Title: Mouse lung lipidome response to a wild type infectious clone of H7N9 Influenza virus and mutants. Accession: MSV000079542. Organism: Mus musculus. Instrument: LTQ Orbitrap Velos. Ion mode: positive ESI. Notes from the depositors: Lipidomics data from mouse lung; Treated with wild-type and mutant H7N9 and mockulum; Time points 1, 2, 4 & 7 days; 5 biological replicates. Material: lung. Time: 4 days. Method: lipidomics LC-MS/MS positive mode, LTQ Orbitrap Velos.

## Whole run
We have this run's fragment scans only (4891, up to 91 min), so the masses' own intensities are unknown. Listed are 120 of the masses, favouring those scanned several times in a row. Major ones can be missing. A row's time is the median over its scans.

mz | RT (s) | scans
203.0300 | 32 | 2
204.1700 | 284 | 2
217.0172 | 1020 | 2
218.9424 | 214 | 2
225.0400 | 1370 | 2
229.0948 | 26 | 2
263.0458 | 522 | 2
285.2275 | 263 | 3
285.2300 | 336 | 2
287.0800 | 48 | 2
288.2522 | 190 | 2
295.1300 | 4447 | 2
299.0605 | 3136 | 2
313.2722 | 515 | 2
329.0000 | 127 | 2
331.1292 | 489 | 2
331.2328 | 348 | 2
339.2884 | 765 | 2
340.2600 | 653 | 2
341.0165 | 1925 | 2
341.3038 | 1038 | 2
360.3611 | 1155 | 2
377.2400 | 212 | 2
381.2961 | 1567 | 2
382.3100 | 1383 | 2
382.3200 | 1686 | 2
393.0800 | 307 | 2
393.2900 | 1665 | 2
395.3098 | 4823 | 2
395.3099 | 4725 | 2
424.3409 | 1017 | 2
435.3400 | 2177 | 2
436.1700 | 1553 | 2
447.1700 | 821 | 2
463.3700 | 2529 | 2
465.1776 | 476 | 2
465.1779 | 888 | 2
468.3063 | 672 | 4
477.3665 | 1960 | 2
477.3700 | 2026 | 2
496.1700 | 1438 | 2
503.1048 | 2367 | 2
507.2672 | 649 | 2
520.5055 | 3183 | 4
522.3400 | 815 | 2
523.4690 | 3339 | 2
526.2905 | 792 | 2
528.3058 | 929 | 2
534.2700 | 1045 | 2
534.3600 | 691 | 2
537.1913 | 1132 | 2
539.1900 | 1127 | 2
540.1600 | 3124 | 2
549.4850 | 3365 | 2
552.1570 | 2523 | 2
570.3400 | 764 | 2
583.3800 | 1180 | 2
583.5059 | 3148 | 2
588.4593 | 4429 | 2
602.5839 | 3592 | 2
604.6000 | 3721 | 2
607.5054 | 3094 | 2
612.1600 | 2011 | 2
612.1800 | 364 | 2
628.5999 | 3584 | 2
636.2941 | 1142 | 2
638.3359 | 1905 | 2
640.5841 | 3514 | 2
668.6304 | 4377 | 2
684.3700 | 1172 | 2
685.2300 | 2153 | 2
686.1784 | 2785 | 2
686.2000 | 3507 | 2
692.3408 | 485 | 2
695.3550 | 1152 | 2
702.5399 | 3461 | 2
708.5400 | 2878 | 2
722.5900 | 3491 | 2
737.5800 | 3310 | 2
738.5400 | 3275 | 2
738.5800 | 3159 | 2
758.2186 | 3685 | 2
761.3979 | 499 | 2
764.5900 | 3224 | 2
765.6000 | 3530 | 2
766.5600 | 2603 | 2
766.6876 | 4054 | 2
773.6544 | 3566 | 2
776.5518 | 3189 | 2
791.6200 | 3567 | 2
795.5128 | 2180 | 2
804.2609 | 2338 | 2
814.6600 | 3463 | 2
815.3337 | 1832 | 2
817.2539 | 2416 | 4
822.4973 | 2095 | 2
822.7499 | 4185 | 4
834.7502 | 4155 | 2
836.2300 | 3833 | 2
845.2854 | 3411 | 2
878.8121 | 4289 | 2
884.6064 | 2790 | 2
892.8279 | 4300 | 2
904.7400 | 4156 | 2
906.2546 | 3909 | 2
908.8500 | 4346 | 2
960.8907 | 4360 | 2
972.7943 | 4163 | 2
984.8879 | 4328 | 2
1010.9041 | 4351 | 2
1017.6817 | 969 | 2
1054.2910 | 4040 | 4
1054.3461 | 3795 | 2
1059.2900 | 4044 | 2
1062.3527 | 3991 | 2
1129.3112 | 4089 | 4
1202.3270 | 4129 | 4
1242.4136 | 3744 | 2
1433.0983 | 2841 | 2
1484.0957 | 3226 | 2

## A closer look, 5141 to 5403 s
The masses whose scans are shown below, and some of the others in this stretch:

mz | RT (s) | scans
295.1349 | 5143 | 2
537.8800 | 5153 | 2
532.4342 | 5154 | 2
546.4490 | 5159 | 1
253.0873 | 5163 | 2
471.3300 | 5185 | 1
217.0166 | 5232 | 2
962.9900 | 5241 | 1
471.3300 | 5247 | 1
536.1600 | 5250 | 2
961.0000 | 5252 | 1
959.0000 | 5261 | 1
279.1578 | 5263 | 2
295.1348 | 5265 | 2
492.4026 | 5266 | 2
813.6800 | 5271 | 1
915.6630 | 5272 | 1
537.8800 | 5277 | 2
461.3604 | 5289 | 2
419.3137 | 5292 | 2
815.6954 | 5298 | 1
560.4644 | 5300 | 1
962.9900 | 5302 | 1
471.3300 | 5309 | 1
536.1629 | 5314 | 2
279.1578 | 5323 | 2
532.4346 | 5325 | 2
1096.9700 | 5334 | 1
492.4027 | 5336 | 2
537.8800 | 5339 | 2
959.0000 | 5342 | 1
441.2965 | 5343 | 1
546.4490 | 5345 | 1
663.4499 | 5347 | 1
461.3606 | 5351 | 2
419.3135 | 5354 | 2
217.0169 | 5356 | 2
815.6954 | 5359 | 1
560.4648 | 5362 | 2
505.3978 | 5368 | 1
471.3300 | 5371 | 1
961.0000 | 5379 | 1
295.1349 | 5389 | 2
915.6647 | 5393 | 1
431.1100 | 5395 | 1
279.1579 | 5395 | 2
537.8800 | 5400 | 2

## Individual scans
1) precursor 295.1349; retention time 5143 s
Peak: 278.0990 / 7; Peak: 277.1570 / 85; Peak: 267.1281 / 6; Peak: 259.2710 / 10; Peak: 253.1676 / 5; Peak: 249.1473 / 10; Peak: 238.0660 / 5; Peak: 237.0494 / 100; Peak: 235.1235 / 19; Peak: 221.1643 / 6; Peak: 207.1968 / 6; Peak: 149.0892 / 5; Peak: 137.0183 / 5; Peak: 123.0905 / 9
Likely siloxane background ion. A better scan would help confirm this. (p = 0.93)

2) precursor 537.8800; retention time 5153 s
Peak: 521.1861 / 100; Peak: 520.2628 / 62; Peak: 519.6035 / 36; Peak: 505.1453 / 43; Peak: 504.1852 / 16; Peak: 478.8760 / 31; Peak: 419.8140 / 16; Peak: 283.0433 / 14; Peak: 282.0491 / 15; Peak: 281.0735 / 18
Likely inorganic or metal-containing ion. A better scan would help confirm this. (p = 0.76)

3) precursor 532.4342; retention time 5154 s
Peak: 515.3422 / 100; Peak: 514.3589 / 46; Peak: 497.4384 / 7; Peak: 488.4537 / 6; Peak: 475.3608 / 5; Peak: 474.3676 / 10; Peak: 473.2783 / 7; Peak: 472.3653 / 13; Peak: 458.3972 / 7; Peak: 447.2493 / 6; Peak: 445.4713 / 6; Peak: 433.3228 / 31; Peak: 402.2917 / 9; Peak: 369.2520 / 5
Tentative composition C33H58NO4+. A better scan would help confirm this. Much of the strong signal is not assigned to this ion.

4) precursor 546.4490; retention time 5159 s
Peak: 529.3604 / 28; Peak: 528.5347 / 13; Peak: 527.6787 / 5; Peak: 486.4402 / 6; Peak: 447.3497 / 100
Tentative composition C34H60NO4+. A better scan would help confirm this.

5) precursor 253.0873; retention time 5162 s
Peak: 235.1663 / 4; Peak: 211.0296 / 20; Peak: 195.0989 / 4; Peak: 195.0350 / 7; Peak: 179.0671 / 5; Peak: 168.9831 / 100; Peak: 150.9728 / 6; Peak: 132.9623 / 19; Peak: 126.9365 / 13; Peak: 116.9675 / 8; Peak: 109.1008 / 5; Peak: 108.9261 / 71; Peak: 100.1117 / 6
By mass alone: 109.1008 C8H13+.

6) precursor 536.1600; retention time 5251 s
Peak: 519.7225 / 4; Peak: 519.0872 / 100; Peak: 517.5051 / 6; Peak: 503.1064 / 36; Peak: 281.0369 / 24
Likely siloxane background ion. A better scan would help confirm this. (p = 0.93)

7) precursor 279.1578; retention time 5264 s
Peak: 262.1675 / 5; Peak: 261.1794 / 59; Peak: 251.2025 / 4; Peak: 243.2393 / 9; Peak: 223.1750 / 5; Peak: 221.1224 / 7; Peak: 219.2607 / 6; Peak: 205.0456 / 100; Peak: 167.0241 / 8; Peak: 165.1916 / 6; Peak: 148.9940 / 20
Composition C16H23O4+; not identified further. A better scan would help confirm this. Much of the strong signal is not assigned to this ion.

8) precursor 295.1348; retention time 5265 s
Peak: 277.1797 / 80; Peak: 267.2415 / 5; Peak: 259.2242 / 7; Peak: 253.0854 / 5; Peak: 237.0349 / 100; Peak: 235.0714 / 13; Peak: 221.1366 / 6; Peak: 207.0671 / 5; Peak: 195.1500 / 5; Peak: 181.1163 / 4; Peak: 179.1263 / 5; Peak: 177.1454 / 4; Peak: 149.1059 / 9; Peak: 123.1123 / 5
Likely siloxane background ion. A better scan would help confirm this. (p = 0.93)

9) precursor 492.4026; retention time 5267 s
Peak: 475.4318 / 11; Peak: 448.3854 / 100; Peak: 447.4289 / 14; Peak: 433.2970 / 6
Tentative composition C30H54NO4+. A better scan would help confirm this. Much of the strong signal is not assigned to this ion.

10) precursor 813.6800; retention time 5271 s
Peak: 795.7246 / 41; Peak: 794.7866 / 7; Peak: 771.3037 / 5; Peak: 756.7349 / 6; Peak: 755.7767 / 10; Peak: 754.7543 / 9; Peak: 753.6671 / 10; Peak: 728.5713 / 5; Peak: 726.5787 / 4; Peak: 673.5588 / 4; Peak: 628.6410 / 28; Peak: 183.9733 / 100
Tentative composition C47H94N2O6P+. A better scan would help confirm this.

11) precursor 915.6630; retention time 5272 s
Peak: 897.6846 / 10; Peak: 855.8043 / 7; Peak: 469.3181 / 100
Tentative composition C56H92NaO8+. A better scan would help confirm this.

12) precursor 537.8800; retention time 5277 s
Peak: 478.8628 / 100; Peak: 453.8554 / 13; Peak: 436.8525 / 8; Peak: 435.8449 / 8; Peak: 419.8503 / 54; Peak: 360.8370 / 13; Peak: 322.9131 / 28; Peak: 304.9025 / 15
Likely inorganic or metal-containing ion. (p = 0.80)

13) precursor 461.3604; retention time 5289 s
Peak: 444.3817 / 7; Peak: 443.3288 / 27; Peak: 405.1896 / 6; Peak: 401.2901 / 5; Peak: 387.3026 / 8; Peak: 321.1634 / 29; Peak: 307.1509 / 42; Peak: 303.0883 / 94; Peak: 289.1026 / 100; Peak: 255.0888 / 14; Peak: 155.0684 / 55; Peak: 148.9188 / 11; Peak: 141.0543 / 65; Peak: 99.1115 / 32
Tentative composition C29H49O4+. A better scan would help confirm this. Much of the strong signal is not assigned to this ion.

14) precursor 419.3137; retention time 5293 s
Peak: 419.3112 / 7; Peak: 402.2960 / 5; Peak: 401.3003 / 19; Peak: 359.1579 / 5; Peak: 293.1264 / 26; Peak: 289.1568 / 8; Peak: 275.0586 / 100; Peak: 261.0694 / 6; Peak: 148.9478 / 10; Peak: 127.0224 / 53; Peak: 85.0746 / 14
Tentative composition C26H43O4+. A better scan would help confirm this. Much of the strong signal is not assigned to this ion.

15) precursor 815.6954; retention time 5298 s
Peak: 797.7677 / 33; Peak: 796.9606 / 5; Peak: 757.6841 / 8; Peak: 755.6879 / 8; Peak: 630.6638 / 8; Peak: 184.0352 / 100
Tentative composition C47H96N2O6P+.

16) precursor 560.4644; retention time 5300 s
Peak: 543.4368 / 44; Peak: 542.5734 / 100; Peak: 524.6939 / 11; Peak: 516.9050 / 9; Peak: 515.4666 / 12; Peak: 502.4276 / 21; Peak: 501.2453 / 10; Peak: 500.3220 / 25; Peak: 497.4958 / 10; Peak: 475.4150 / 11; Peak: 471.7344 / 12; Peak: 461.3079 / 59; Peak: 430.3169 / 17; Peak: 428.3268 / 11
Tentative composition C35H62NO4+. A better scan would help confirm this.

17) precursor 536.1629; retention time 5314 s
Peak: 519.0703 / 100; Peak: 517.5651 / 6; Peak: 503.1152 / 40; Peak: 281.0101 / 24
Likely siloxane background ion. A better scan would help confirm this. (p = 0.93)

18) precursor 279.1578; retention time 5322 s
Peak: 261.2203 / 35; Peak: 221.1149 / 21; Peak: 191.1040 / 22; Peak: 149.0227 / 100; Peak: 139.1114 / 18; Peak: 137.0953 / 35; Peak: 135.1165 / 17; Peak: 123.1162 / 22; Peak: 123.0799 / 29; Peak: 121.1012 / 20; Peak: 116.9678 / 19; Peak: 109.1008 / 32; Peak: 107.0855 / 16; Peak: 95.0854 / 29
Likely formula C16H22O4 ([M+H]+, ion C16H23O4+). (p = 0.78).
Assigned peaks:
- 149.0227 C8H5O3+
- 139.1114 C9H15O+
- 137.0953 C9H13O+
- 135.1165 C10H15+
- 123.1162 C9H15+
- 123.0799 C8H11O+
- 121.1012 C9H13+
- 109.1008 C8H13+
- 107.0855 C8H11+
- 95.0854 C7H11+

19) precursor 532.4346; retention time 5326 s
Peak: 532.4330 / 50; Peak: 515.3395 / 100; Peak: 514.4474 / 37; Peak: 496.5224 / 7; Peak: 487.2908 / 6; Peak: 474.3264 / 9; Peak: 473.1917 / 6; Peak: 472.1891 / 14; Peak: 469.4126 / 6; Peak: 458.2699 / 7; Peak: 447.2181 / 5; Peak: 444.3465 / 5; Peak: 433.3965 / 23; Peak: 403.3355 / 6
Tentative composition C33H58NO4+. A better scan would help confirm this. Much of the strong signal is not assigned to this ion.

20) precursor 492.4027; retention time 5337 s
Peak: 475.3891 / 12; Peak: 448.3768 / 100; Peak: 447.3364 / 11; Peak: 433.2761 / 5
Tentative composition C30H54NO4+. A better scan would help confirm this. (p = 0.78).
Assigned peaks:
- 448.3768 C28H50NO3+ (loss of C2H4O)

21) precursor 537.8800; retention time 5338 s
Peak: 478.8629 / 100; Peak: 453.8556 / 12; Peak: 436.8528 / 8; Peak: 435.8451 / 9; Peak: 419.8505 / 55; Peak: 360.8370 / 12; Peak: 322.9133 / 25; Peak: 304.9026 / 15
Likely inorganic or metal-containing ion. (p = 0.80)

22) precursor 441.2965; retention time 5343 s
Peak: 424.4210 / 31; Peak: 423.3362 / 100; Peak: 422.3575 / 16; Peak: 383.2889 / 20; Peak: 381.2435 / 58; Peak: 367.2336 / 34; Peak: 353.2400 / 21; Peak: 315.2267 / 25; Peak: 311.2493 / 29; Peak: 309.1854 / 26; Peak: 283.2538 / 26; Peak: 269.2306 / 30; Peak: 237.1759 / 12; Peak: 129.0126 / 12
Tentative composition C26H42NaO4+. Another ion of the same compound would help confirm this.

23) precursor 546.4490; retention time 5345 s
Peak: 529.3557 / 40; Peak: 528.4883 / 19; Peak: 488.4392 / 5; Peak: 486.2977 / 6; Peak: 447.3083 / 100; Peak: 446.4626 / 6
Tentative composition C34H60NO4+. A better scan would help confirm this. Much of the strong signal is not assigned to this ion.

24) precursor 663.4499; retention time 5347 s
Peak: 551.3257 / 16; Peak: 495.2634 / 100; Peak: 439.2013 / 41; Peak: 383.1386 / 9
Likely Tris(2,4-di-tert-butylphenyl)phosphate, CC(C)(C)c1ccc(OP(=O)(Oc2ccc(C(C)(C)C)cc2C(C)(C)C)Oc2ccc(C(C)(C)C)cc2C(C)(C)C)c(C(C)(C)C)c1 or a close isomer (C42H63O4P, [M+H]+). (p = 0.83). Class: Organic phosphoric acids and derivatives.
Assigned peaks:
- 551.3257 C34H48O4P+
- 495.2634 C30H40O4P+
- 439.2013 C26H32O4P+
- 383.1386 C22H24O4P+
Chance of each structure for C42H63O4P [M+H]+:
- Tris(2,4-di-tert-butylphenyl)phosphate, CC(C)(C)c1ccc(OP(=O)(Oc2ccc(C(C)(C)C)cc2C(C)(C)C)Oc2ccc(C(C)(C)C)cc2C(C)(C)C)c(C(C)(C)C)c1, p=0.43
- tris(3,5-ditert-butylphenyl) phosphate, CC(C)(C)c1cc(OP(=O)(Oc2cc(C(C)(C)C)cc(C(C)(C)C)c2)Oc2cc(C(C)(C)C)cc(C(C)(C)C)c2)cc(C(C)(C)C)c1, p=0.03
- not listed, p=0.54

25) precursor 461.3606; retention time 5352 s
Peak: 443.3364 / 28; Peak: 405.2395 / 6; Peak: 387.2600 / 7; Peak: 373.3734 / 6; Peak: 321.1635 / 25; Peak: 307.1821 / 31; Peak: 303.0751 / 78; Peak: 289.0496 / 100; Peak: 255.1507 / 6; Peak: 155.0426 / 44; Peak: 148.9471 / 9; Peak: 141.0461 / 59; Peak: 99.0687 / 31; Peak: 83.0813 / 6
Composition C29H49O4+; not identified further. A better scan would help confirm this. Much of the strong signal is not assigned to this ion.

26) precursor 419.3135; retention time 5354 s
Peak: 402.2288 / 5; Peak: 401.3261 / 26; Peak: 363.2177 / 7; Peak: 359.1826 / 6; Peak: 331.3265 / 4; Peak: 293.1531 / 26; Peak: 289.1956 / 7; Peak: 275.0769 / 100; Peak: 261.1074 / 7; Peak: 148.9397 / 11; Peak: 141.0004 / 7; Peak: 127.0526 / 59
Composition C26H43O4+; not identified further. A better scan would help confirm this. Much of the strong signal is not assigned to this ion.

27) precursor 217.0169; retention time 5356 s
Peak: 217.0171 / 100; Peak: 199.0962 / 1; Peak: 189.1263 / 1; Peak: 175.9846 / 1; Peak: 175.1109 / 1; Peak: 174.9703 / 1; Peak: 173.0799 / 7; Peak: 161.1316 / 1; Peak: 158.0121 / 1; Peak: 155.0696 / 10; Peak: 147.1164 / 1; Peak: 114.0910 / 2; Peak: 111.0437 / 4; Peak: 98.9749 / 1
Precursor loses C3H6 to 174.9703. By mass alone: 111.0437 C6H7O2+.

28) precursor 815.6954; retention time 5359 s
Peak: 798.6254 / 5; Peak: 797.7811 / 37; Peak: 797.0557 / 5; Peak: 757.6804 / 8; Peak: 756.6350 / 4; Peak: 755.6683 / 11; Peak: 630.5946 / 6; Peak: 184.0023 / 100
Tentative composition C47H96N2O6P+. A better scan would help confirm this.

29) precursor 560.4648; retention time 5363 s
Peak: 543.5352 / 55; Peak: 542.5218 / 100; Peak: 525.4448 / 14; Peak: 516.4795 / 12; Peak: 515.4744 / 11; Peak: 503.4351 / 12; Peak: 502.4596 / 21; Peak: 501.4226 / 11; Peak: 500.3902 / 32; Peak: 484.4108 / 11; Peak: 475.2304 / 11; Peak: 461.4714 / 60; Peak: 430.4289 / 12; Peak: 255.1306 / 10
Tentative composition C35H62NO4+. A better scan would help confirm this.

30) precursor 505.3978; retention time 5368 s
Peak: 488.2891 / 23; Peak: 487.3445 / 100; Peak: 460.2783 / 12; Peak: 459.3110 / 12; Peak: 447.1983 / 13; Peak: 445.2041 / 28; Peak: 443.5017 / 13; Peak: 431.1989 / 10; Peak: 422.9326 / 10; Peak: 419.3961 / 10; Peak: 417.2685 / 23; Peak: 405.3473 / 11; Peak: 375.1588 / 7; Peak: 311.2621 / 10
Tentative composition C30H53N2O4+. A better scan would help confirm this. Much of the strong signal is not assigned to this ion.

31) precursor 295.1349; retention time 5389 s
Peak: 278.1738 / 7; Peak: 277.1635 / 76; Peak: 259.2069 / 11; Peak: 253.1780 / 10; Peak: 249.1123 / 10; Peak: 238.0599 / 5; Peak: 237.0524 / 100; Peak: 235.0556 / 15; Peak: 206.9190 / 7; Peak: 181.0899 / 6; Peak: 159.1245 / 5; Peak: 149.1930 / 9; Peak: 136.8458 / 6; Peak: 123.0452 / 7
Likely siloxane background ion. A better scan would help confirm this. (p = 0.93)

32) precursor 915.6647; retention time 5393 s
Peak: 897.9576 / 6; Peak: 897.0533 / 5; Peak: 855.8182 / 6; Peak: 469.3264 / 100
Tentative composition C56H92NaO8+. (p = 0.54).
Assigned peaks:
- 469.3264 C28H46NaO4+

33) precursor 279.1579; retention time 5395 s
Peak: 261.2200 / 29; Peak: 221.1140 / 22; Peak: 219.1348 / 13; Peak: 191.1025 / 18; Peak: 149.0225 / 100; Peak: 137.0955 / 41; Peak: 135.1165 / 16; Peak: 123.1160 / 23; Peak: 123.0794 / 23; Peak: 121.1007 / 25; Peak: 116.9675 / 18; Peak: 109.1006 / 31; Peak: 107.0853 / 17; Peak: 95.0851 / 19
Composition C16H23O4+; not identified further. (p = 1.00). Class: Benzene and substituted derivatives.
Assigned peaks:
- 149.0225 C8H5O3+
- 137.0955 C9H13O+
- 135.1165 C10H15+
- 123.1160 C9H15+
- 123.0794 C8H11O+
- 121.1007 C9H13+
- 109.1006 C8H13+
- 107.0853 C8H11+
- 95.0851 C7H11+

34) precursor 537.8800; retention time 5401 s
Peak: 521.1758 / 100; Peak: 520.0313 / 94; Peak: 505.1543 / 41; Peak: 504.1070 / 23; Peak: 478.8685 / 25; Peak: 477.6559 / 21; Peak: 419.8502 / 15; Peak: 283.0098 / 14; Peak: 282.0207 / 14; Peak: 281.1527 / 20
Likely inorganic or metal-containing ion. A better scan would help confirm this. (p = 0.77)

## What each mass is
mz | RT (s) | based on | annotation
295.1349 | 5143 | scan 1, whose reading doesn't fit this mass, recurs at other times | unlabelled (perhaps background, or a peak's tail)
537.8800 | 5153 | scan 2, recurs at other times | probably an inorganic or metal-containing ion (perhaps background, or a peak's tail)
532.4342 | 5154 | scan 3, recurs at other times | tentatively C33H58NO4+ (the spectrum may be mixed) (perhaps background, or a peak's tail)
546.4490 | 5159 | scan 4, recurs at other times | tentatively C34H60NO4+ (perhaps background, or a peak's tail)
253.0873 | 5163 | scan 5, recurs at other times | unlabelled (perhaps background, or a peak's tail)
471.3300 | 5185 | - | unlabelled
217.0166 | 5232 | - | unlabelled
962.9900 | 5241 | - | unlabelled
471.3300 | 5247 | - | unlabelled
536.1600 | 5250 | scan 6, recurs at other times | probably a siloxane background ion (perhaps background, or a peak's tail)
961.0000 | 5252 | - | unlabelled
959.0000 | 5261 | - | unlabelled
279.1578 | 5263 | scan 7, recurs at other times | probably C16H23O4+ (the spectrum may be mixed) (perhaps background, or a peak's tail)
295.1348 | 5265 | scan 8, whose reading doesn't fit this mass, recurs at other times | unlabelled (perhaps background, or a peak's tail)
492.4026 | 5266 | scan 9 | tentatively C30H54NO4+ (the spectrum may be mixed)
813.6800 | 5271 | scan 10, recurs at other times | tentatively C47H94N2O6P+ (perhaps background, or a peak's tail)
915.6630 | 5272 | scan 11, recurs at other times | tentatively C56H92NaO8+ (perhaps background, or a peak's tail)
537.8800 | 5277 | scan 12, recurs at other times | probably an inorganic or metal-containing ion (perhaps background, or a peak's tail)
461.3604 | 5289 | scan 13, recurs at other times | tentatively C29H49O4+ (the spectrum may be mixed) (perhaps background, or a peak's tail)
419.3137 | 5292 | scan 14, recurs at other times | tentatively C26H43O4+ (the spectrum may be mixed) (perhaps background, or a peak's tail)
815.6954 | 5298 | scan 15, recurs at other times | tentatively C47H96N2O6P+ (perhaps background, or a peak's tail)
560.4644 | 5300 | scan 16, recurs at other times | tentatively C35H62NO4+ (perhaps background, or a peak's tail)
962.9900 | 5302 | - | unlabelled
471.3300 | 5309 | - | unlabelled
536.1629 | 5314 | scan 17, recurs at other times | probably a siloxane background ion (perhaps background, or a peak's tail)
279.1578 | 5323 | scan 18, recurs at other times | probably C16H22O4 [M+H]+ (perhaps background, or a peak's tail)
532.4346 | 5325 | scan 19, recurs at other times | tentatively C33H58NO4+ (the spectrum may be mixed) (perhaps background, or a peak's tail)
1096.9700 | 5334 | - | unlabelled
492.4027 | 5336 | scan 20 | tentatively C30H54NO4+
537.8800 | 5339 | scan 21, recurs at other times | probably an inorganic or metal-containing ion (perhaps background, or a peak's tail)
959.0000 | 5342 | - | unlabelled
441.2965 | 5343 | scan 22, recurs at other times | tentatively C26H42NaO4+ (perhaps background, or a peak's tail)
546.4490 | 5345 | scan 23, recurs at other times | tentatively C34H60NO4+ (the spectrum may be mixed) (perhaps background, or a peak's tail)
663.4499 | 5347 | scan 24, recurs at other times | likely Tris(2,4-di-tert-butylphenyl)phosphate or an isomer, C42H63O4P [M+H]+, usually a lab contaminant (perhaps background, or a peak's tail)
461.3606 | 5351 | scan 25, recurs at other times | probably C29H49O4+ (the spectrum may be mixed) (perhaps background, or a peak's tail)
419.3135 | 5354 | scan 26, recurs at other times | probably C26H43O4+ (the spectrum may be mixed) (perhaps background, or a peak's tail)
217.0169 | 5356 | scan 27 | unlabelled
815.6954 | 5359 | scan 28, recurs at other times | tentatively C47H96N2O6P+ (perhaps background, or a peak's tail)
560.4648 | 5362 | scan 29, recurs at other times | tentatively C35H62NO4+ (perhaps background, or a peak's tail)
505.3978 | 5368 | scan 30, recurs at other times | tentatively C30H53N2O4+ (the spectrum may be mixed) (perhaps background, or a peak's tail)
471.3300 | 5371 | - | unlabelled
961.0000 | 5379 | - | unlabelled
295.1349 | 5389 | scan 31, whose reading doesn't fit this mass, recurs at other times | unlabelled (perhaps background, or a peak's tail)
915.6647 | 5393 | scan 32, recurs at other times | tentatively C56H92NaO8+ (perhaps background, or a peak's tail)
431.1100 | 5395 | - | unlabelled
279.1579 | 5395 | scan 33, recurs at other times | C16H23O4+ (perhaps background, or a peak's tail)
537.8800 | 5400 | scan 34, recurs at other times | probably an inorganic or metal-containing ion (perhaps background, or a peak's tail)